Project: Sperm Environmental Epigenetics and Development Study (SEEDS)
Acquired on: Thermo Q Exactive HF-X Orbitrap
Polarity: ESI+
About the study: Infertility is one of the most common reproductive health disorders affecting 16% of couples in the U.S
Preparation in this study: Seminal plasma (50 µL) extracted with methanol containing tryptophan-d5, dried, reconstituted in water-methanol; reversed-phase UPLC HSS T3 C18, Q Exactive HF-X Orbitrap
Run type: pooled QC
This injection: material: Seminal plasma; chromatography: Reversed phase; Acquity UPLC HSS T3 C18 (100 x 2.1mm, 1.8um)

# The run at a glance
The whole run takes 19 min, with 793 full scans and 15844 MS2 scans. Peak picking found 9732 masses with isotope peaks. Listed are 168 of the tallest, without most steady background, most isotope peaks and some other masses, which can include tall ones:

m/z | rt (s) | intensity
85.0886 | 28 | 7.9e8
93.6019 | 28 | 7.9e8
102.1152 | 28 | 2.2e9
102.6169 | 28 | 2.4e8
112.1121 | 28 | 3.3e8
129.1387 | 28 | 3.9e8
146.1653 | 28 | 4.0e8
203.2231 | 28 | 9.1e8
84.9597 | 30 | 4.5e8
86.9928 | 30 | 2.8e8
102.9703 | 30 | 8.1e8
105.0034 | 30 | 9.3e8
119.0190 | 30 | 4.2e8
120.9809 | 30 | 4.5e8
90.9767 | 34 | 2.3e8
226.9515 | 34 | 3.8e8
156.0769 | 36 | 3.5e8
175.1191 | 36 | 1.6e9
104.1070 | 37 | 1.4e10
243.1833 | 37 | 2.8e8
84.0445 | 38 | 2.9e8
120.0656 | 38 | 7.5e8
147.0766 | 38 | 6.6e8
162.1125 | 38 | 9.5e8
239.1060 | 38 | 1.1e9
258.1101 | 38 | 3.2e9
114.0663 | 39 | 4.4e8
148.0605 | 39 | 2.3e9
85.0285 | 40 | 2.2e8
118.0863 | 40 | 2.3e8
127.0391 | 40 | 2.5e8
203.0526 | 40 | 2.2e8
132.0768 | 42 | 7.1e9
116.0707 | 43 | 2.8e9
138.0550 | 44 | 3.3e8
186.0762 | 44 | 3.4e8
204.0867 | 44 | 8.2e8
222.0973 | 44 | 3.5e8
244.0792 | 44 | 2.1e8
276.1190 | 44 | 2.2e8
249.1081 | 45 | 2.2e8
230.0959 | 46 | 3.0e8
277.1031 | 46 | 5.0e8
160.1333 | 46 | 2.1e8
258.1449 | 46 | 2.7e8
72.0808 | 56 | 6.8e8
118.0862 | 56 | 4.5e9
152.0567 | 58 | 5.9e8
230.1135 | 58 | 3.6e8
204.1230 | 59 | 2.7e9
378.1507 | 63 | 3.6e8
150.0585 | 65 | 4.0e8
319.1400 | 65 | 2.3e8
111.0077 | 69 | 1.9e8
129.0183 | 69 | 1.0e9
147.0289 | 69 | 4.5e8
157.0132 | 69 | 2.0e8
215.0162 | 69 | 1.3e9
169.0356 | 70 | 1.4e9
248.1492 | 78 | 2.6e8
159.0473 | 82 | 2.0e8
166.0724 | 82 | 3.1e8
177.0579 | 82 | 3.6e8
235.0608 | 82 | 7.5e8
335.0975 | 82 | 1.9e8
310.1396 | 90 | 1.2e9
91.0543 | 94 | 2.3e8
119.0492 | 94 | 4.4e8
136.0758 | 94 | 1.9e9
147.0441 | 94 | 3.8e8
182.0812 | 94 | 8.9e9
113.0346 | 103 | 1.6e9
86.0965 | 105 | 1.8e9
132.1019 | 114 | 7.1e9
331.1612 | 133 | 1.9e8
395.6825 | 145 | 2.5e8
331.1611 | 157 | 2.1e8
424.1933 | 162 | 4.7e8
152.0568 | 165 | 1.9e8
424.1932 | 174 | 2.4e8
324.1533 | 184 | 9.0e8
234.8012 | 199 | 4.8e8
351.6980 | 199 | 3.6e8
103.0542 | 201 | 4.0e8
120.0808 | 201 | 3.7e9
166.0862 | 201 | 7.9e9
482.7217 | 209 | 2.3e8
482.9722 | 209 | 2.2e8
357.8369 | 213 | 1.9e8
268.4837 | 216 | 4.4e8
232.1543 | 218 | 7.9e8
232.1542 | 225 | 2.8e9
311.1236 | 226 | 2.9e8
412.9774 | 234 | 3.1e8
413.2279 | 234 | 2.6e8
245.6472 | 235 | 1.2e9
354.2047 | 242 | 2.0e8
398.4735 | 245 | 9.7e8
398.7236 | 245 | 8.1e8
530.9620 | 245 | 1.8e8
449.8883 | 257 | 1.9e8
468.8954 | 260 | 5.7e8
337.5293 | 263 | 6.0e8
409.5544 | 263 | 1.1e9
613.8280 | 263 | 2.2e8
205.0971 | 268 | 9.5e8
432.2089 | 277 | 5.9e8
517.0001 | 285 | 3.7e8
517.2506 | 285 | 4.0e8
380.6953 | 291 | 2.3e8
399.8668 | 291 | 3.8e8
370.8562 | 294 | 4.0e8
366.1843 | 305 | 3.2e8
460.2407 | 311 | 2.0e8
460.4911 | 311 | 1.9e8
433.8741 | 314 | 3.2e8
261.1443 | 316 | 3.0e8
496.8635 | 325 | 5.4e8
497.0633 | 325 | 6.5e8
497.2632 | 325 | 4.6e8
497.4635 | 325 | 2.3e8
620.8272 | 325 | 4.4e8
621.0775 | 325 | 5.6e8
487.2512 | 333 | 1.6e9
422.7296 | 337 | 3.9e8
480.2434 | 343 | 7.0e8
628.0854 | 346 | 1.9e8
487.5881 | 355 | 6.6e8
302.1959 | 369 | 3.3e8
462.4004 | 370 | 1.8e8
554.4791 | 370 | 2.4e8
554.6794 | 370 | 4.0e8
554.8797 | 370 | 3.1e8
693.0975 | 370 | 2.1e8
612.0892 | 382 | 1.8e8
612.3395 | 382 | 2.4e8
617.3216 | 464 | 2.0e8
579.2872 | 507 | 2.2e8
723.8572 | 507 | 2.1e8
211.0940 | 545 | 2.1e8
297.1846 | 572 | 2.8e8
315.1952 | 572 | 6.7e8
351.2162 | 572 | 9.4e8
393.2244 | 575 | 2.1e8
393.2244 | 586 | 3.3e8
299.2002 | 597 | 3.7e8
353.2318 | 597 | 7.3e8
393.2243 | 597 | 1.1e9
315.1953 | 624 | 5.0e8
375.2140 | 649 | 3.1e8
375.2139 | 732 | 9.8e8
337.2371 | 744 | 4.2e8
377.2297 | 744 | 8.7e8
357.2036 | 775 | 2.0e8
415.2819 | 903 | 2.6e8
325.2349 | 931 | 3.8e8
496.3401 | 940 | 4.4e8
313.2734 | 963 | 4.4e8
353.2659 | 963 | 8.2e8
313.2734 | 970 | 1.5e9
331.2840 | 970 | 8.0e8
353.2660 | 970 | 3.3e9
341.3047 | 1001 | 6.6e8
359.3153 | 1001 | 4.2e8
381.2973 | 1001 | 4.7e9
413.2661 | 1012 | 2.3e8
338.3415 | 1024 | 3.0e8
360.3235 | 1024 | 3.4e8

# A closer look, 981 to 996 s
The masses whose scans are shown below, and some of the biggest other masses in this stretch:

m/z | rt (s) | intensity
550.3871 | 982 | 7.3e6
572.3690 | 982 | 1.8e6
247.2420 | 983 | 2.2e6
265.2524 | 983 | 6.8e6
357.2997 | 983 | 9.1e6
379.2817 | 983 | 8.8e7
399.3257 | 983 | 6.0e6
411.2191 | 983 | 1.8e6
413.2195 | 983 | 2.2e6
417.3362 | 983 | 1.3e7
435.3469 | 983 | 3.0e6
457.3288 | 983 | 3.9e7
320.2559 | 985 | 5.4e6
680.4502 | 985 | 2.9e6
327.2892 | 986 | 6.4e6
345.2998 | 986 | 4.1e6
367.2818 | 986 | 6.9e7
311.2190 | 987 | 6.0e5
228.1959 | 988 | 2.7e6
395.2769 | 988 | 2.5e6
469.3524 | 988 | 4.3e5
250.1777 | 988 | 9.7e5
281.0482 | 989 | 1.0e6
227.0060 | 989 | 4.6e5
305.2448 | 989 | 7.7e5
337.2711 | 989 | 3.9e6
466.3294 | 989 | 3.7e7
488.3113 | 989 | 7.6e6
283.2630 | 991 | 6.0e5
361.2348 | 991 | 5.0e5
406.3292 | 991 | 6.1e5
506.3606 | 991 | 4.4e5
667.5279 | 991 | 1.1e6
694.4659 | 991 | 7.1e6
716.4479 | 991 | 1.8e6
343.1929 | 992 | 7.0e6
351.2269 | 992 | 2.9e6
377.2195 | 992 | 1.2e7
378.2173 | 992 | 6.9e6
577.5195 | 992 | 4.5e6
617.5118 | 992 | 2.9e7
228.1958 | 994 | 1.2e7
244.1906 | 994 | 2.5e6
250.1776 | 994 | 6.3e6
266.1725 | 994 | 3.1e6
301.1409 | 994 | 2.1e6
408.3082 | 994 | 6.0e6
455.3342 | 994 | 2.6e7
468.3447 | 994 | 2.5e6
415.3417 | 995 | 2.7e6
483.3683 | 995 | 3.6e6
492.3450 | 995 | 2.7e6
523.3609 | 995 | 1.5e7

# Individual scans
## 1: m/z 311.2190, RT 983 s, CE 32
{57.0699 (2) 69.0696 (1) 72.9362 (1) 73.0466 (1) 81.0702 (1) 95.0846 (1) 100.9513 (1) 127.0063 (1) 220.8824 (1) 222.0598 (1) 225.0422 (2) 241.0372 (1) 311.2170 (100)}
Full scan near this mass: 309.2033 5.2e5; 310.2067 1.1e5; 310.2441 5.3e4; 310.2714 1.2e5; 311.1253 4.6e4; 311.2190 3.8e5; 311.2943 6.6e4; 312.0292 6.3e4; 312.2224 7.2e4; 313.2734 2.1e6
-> Reads as siloxane background ion. A better scan would help confirm this.

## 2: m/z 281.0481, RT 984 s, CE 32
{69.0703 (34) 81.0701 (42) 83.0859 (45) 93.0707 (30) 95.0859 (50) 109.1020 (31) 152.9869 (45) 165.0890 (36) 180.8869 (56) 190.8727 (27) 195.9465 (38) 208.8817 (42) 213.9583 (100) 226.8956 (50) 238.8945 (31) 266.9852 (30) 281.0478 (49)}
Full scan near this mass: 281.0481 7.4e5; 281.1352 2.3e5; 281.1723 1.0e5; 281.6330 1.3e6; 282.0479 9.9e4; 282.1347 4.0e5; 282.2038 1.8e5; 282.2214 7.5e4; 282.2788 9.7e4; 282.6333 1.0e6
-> Reads as inorganic or metal-containing ion. A better scan would help confirm this. The spectrum may be mixed.

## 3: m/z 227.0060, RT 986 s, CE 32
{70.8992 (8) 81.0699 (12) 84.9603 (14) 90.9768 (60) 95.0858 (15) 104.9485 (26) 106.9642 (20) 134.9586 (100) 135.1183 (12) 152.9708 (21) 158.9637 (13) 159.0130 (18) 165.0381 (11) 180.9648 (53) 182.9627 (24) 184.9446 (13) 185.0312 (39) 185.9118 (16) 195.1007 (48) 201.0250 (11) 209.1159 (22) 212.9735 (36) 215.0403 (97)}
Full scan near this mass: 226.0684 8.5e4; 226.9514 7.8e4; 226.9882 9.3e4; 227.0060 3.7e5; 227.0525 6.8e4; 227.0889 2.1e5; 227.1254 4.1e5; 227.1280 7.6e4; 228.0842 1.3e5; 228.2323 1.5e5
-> Likely nickel adduct ion: NiC6H12NO3Na+. The spectrum may be mixed.

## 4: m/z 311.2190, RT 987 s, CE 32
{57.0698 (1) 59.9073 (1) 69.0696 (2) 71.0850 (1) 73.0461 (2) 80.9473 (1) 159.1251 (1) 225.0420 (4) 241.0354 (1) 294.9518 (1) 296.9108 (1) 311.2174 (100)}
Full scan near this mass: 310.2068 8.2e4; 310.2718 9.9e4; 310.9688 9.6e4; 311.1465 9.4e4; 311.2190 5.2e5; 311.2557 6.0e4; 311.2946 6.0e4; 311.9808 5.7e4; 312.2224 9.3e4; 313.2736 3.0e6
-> Reads as siloxane background ion.

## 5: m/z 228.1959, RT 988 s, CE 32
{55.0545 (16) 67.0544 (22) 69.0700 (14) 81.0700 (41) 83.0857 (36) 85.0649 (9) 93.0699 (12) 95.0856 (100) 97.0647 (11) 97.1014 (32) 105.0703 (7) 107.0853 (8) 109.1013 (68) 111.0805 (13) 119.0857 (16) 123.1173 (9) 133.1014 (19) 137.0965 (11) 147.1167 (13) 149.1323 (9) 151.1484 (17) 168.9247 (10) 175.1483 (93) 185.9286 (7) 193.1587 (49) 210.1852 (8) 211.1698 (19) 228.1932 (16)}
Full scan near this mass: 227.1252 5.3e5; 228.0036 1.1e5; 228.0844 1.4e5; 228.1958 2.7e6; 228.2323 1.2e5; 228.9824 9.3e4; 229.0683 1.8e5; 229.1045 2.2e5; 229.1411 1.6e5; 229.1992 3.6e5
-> Composition C13H26NO2+; not identified further.
Peak formulas, by exact mass: 55.0545: C4H7+ (loss of C9H19NO2); 67.0544: C5H7+ (loss of C8H19NO2); 69.0700: C5H9+ (loss of C8H17NO2); 81.0700: C6H9+ (loss of C7H17NO2); 83.0857: C6H11+ (loss of C7H15NO2); 85.0649: C5H9O+ (loss of C8H17NO); 93.0699: C7H9+; 95.0856: C7H11+ (loss of C6H15NO2); 97.0647: C6H9O+ (loss of C7H17NO); 97.1014: C7H13+ (loss of C6H13NO2); 105.0703: C8H9+; 107.0853: C8H11+; 109.1013: C8H13+ (loss of C5H13NO2); 111.0805: C7H11O+ (loss of C6H15NO); 119.0857: C9H11+; 123.1173: C9H15+ (loss of C4H11NO2); 133.1014: C10H13+; 147.1167: C11H15+; 149.1323: C11H17+; 151.1484: C11H19+ (loss of C2H7NO2); 175.1483: C13H19+ (loss of 2 H2O + NH3); 193.1587: C13H21O+ (loss of H2O + NH3); 210.1852: C13H24NO+ (loss of H2O); 211.1698: C13H23O2+ (loss of NH3)

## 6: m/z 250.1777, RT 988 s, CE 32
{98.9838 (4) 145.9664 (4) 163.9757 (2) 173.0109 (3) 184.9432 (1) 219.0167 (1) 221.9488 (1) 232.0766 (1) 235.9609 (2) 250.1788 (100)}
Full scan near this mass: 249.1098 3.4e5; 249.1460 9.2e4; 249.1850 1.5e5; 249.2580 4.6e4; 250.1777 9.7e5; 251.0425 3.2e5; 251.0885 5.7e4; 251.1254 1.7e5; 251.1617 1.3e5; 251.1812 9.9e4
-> Composition C13H25NNaO2+; not identified further. Another ion of the same compound would help confirm this.

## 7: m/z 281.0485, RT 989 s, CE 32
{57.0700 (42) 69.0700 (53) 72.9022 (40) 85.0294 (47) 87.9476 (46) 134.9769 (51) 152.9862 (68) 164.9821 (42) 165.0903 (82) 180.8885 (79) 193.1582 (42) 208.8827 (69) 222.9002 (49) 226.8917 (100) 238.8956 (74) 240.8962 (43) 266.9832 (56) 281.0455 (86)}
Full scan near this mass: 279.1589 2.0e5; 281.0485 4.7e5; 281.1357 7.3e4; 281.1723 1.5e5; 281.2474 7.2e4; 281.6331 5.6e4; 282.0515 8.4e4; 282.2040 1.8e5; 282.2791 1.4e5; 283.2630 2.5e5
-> Reads as inorganic or metal-containing ion.

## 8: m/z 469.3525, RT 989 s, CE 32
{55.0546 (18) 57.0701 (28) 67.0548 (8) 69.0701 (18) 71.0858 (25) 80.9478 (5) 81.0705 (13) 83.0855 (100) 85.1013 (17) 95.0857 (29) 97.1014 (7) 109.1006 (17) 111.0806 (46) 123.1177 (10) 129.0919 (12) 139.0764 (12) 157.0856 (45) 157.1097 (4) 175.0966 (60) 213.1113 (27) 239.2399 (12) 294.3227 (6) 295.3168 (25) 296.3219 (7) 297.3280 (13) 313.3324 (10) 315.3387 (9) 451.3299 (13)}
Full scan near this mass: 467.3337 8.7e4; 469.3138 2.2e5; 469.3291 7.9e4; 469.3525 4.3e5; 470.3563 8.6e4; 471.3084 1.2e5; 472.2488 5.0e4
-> Formula candidates: C27H49O6+ 0.64. Top candidate: [M+H]+ of C27H48O6. If C27H49O6+: fragments: 175.0966 C8H15O4+, 157.0856 C8H13O3+, 139.0764 C8H11O2+, 129.0919 C7H13O2+, 123.1177 C9H15+, 111.0806 C7H11O+, 109.1006 C8H13+, 97.1014 C7H13+, 95.0857 C7H11+, 85.1013 C6H13+, 83.0855 C6H11+, 81.0705 C6H9+, 71.0858 C5H11+, 69.0701 C5H9+, 67.0548 C5H7+, 57.0701 C4H9+, 55.0546 C4H7+. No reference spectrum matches.

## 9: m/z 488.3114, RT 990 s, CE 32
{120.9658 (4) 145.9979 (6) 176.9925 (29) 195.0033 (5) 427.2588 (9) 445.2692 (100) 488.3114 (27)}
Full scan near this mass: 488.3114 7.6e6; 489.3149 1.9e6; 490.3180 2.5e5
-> Probably LPE O-18:1, C23H48NO6P, as [M+Na]+.
Peak formulas, by exact mass: 145.9979: C2H6NNaO3P+; 176.9925: C3H7NaO5P+; 195.0033: C3H9NaO6P+; 427.2588: C21H41NaO5P+ (loss of C2H7NO); 445.2692: C21H43NaO6P+ (loss of C2H5N); 488.3114: C23H48NNaO6P+ (precursor)

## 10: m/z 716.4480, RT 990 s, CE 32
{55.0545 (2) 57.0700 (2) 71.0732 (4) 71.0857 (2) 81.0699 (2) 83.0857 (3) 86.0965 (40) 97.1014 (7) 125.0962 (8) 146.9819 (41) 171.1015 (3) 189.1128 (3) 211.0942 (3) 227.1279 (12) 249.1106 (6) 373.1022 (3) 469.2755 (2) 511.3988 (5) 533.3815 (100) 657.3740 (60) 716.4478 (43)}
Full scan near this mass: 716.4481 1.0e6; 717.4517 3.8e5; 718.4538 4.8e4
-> Likely formula C35H68NO10P ([M+Na]+, ion C35H68NNaO10P+). Class: Glycerophospholipids.
Peak formulas, by exact mass: 86.0965: C5H12N+; 97.1014: C7H13+; 125.0962: C8H13O+; 146.9819: C2H5NaO4P+; 227.1279: C12H19O4+; 249.1106: C12H18NaO4+; 533.3815: C30H54NaO6+ (loss of C5H14NO4P); 657.3740: C32H59NaO10P+ (loss of C3H9N); 716.4478: C35H68NNaO10P+ (precursor)

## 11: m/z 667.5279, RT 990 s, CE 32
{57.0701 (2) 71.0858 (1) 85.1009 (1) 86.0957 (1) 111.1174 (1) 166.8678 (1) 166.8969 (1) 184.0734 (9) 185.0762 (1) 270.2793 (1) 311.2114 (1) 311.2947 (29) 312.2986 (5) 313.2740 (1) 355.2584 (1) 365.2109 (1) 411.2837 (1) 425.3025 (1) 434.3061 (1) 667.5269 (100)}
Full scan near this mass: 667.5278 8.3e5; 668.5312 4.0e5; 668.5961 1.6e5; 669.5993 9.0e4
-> Likely formula C41H72O5 ([M+Na]+, ion C41H72NaO5+). Class: Glycerolipids. A better scan would help confirm this.
Peak formulas, by exact mass: 57.0701: C4H9+; 311.2947: C20H39O2+; 313.2740: C19H37O3+; 667.5269: C41H72NaO5+ (precursor)

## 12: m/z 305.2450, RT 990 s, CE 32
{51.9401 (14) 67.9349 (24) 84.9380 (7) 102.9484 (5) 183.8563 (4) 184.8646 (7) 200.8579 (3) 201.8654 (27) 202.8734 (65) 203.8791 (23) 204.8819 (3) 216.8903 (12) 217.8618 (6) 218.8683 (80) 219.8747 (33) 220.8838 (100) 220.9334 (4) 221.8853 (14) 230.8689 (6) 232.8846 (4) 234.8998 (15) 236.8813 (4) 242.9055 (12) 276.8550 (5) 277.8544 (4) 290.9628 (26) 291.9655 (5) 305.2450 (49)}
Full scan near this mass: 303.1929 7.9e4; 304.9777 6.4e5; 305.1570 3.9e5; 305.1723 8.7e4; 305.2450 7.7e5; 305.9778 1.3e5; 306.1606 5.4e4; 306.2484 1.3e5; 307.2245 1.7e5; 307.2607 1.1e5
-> Composition C18H34NaO2+; not identified further. Another ion of the same compound would help confirm this. Some main peaks are unassigned, so the spectrum may be mixed. The spectrum may be mixed.

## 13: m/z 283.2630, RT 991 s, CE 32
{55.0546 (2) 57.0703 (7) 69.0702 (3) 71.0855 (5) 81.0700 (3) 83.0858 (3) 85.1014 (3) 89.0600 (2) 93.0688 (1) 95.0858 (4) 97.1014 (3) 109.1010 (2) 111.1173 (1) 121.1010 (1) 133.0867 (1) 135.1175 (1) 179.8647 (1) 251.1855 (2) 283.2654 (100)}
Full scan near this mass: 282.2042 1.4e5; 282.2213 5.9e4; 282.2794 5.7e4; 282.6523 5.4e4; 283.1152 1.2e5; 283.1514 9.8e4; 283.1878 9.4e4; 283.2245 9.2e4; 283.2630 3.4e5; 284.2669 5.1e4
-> Small ions: 111.1173 C8H15+, 109.1010 C8H13+, 97.1014 C7H13+, 95.0858 C7H11+, 89.0600 C4H9O2+, 85.1014 C6H13+, 83.0858 C6H11+, 81.0700 C6H9+, 71.0855 C5H11+, 69.0702 C5H9+, 57.0703 C4H9+, 55.0546 C4H7+. Commonly read as 89.0600 (polyethylene glycol unit), though other structures fit. No confident formula. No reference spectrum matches. The spectrum may be mixed.

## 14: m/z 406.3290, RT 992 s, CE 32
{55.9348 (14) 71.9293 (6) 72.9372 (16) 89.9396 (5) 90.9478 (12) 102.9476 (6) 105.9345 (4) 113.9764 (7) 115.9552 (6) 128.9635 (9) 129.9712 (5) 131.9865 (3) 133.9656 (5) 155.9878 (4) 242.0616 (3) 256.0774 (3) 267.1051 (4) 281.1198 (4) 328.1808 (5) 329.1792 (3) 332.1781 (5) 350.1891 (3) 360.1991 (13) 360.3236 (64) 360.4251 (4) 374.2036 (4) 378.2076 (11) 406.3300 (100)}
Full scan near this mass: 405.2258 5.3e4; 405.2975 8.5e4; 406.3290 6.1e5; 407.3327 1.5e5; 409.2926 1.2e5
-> Best ion formula, uncertain: C23H45NNaO3+. A better scan would help confirm this.

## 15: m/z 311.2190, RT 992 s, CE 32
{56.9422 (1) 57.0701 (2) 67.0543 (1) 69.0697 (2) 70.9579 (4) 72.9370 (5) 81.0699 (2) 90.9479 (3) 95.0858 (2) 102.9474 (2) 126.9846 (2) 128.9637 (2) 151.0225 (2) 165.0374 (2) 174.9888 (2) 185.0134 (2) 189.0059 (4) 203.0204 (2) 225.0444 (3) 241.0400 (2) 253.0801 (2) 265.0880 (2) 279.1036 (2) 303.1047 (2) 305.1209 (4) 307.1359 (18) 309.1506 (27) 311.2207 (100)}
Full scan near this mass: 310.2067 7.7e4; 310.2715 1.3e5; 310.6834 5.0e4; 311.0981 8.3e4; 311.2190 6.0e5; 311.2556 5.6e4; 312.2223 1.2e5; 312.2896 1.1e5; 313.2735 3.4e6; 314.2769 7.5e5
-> Best ion formula, uncertain: C16H32NaO4+. A better scan would help confirm this.

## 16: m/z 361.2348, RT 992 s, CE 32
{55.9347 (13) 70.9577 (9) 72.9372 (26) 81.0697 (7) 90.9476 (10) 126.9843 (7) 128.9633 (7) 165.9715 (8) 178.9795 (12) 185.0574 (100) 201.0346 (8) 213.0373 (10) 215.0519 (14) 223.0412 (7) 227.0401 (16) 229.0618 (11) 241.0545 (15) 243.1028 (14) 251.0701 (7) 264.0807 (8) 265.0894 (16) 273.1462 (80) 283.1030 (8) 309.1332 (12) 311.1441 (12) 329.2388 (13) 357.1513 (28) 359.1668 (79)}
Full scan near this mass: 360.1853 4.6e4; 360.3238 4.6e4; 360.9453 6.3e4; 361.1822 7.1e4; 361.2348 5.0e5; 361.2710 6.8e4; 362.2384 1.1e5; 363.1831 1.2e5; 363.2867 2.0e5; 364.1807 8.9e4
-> Best ion formula, uncertain: C20H34NaO4+. A better scan would help confirm this.

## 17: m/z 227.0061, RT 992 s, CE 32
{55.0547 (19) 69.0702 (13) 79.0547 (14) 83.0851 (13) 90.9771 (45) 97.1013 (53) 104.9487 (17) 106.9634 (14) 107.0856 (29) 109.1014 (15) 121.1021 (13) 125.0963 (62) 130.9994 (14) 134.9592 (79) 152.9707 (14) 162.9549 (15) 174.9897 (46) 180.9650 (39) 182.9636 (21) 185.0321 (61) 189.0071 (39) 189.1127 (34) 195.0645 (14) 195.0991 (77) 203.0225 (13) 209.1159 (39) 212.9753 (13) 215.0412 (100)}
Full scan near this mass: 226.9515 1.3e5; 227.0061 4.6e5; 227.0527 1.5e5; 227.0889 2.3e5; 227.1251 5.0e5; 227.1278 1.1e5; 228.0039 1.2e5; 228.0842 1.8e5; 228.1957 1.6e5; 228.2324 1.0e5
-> Likely nickel adduct ion: NiC6H12NO3Na+. The spectrum may be mixed.

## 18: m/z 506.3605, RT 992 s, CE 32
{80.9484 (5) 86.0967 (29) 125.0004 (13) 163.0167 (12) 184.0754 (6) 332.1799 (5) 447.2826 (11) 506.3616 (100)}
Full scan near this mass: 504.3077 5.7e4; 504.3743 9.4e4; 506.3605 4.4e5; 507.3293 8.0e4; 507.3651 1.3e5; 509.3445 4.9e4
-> Composition C26H53NO6P+; not identified further. Class: Glycerophospholipids.
Peak formulas, by exact mass: 86.0967: C5H12N+; 125.0004: C2H6O4P+; 184.0754: C12H10NO+; 506.3616: C26H53NO6P+ (precursor)

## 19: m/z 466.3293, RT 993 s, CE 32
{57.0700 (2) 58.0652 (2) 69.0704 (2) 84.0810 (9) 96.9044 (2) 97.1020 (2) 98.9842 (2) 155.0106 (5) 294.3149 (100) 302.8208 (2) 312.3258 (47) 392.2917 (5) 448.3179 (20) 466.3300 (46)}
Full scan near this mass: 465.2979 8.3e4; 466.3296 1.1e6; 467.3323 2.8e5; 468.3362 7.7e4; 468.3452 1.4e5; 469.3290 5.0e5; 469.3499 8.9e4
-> Comes out with scan 9, and the two masses fit one molecule, C23H48NO6P, as [M+Na]+ there and [M+H]+ here. So this ion is probably C23H49NO6P+.
Peak formulas, by exact mass: 84.0810: C5H10N+; 155.0106: C3H8O5P+; 294.3149: C20H40N+ (loss of C3H9O6P); 312.3258: C20H42NO+ (loss of C3H7O5P); 392.2917: C20H43NO4P+ (loss of C3H6O2); 448.3179: C23H47NO5P+ (loss of H2O); 466.3300: C23H49NO6P+ (precursor)

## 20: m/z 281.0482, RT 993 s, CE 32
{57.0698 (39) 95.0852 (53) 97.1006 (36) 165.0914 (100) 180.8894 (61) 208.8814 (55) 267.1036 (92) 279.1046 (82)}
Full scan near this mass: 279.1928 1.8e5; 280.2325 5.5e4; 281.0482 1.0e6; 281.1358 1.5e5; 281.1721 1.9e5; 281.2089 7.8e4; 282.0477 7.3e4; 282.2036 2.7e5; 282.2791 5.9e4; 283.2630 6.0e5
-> Reads as inorganic or metal-containing ion. A better scan would help confirm this.

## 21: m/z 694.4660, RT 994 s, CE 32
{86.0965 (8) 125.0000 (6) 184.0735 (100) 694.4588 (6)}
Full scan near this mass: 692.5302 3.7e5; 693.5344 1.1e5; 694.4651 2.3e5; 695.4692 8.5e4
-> Elutes with scan 10, and the two masses fit one molecule, C35H68NO10P, as [M+Na]+ there and [M+H]+ here. Going by this scan only: [M]+ of PC 27:1;O2, C35H69NO10P.
Peak formulas, by exact mass: 86.0965: C5H12N+; 125.0000: C2H6O4P+; 184.0735: C5H15NO4P+; 694.4588: C35H69NO10P+ (precursor)

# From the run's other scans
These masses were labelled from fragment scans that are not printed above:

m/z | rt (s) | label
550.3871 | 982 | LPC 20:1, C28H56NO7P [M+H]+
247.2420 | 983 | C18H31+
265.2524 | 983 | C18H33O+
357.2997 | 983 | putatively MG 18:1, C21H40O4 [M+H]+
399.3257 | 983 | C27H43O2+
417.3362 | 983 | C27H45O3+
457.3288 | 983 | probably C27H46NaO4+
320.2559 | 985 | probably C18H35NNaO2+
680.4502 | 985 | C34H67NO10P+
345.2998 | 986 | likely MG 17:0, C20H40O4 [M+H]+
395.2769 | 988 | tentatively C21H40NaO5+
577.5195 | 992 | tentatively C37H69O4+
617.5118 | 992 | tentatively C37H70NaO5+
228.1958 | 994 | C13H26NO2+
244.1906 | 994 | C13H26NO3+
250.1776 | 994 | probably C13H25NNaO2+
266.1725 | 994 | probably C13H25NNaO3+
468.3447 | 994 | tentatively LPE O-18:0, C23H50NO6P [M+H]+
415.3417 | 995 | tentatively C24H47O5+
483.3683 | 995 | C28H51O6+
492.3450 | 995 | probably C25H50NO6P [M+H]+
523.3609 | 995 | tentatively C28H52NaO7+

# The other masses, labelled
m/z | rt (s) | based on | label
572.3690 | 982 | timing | probably [M+Na]+ of the molecule that gives 550.3871 (LPC 20:1)
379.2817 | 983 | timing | probably [M+Na]+ of the molecule that gives 357.2997 (putatively MG 18:1)
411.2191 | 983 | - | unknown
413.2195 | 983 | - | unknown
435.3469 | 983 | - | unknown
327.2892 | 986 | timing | probably [M+H-H2O]+ of the molecule that gives 345.2998 (likely MG 17:0)
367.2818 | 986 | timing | probably [M+Na]+ of the molecule that gives 345.2998 (likely MG 17:0)
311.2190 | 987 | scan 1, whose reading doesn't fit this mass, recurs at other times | unknown (perhaps background, or a peak's tail)
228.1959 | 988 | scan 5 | C13H26NO2+
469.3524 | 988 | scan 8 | unknown
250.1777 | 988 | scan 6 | probably C13H25NNaO2+
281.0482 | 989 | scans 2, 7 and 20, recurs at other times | probably an inorganic or metal-containing ion (perhaps background, or a peak's tail)
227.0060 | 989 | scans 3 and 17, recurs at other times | probably a nickel adduct ion (perhaps background, or a peak's tail)
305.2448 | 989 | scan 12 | probably C18H34NaO2+ (the spectrum may be mixed)
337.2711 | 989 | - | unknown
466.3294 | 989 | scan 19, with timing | probably [M+H]+ of the molecule that gives 488.3113 (likely LPE O-18:1)
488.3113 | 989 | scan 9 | likely LPE O-18:1, C23H48NO6P [M+Na]+
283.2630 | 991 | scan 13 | unknown
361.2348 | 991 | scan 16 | tentatively C20H34NaO4+
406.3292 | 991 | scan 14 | tentatively C23H45NNaO3+
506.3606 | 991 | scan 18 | C26H53NO6P+
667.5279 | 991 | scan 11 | probably C41H72O5 [M+Na]+
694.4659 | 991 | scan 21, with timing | PC 27:1;O2, C35H69NO10P [M]+, though it may just be [M+H]+ of the molecule that gives 716.4479 (C35H68NO10P)
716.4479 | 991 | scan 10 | probably C35H68NO10P [M+Na]+
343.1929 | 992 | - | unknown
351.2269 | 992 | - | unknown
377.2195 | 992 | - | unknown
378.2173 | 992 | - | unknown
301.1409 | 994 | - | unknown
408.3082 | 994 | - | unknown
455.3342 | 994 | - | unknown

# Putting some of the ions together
- At 982 s, 2 masses probably come from one molecule, LPC 20:1 (C28H56NO7P): 550.3871 [M+H]+ and 572.3690 [M+Na]+.
- At 983 s, 2 masses probably come from one molecule, putatively MG 18:1 (C21H40O4): 357.2997 [M+H]+ and 379.2817 [M+Na]+.
- At 986 s, 3 masses probably come from one molecule, likely MG 17:0 (C20H40O4): 345.2998 [M+H]+, 367.2818 [M+Na]+ and 327.2892 [M+H-H2O]+.
- At 989 s, 2 masses probably come from one molecule, likely LPE O-18:1 (C23H48NO6P): 488.3113 [M+Na]+ and 466.3294 [M+H]+.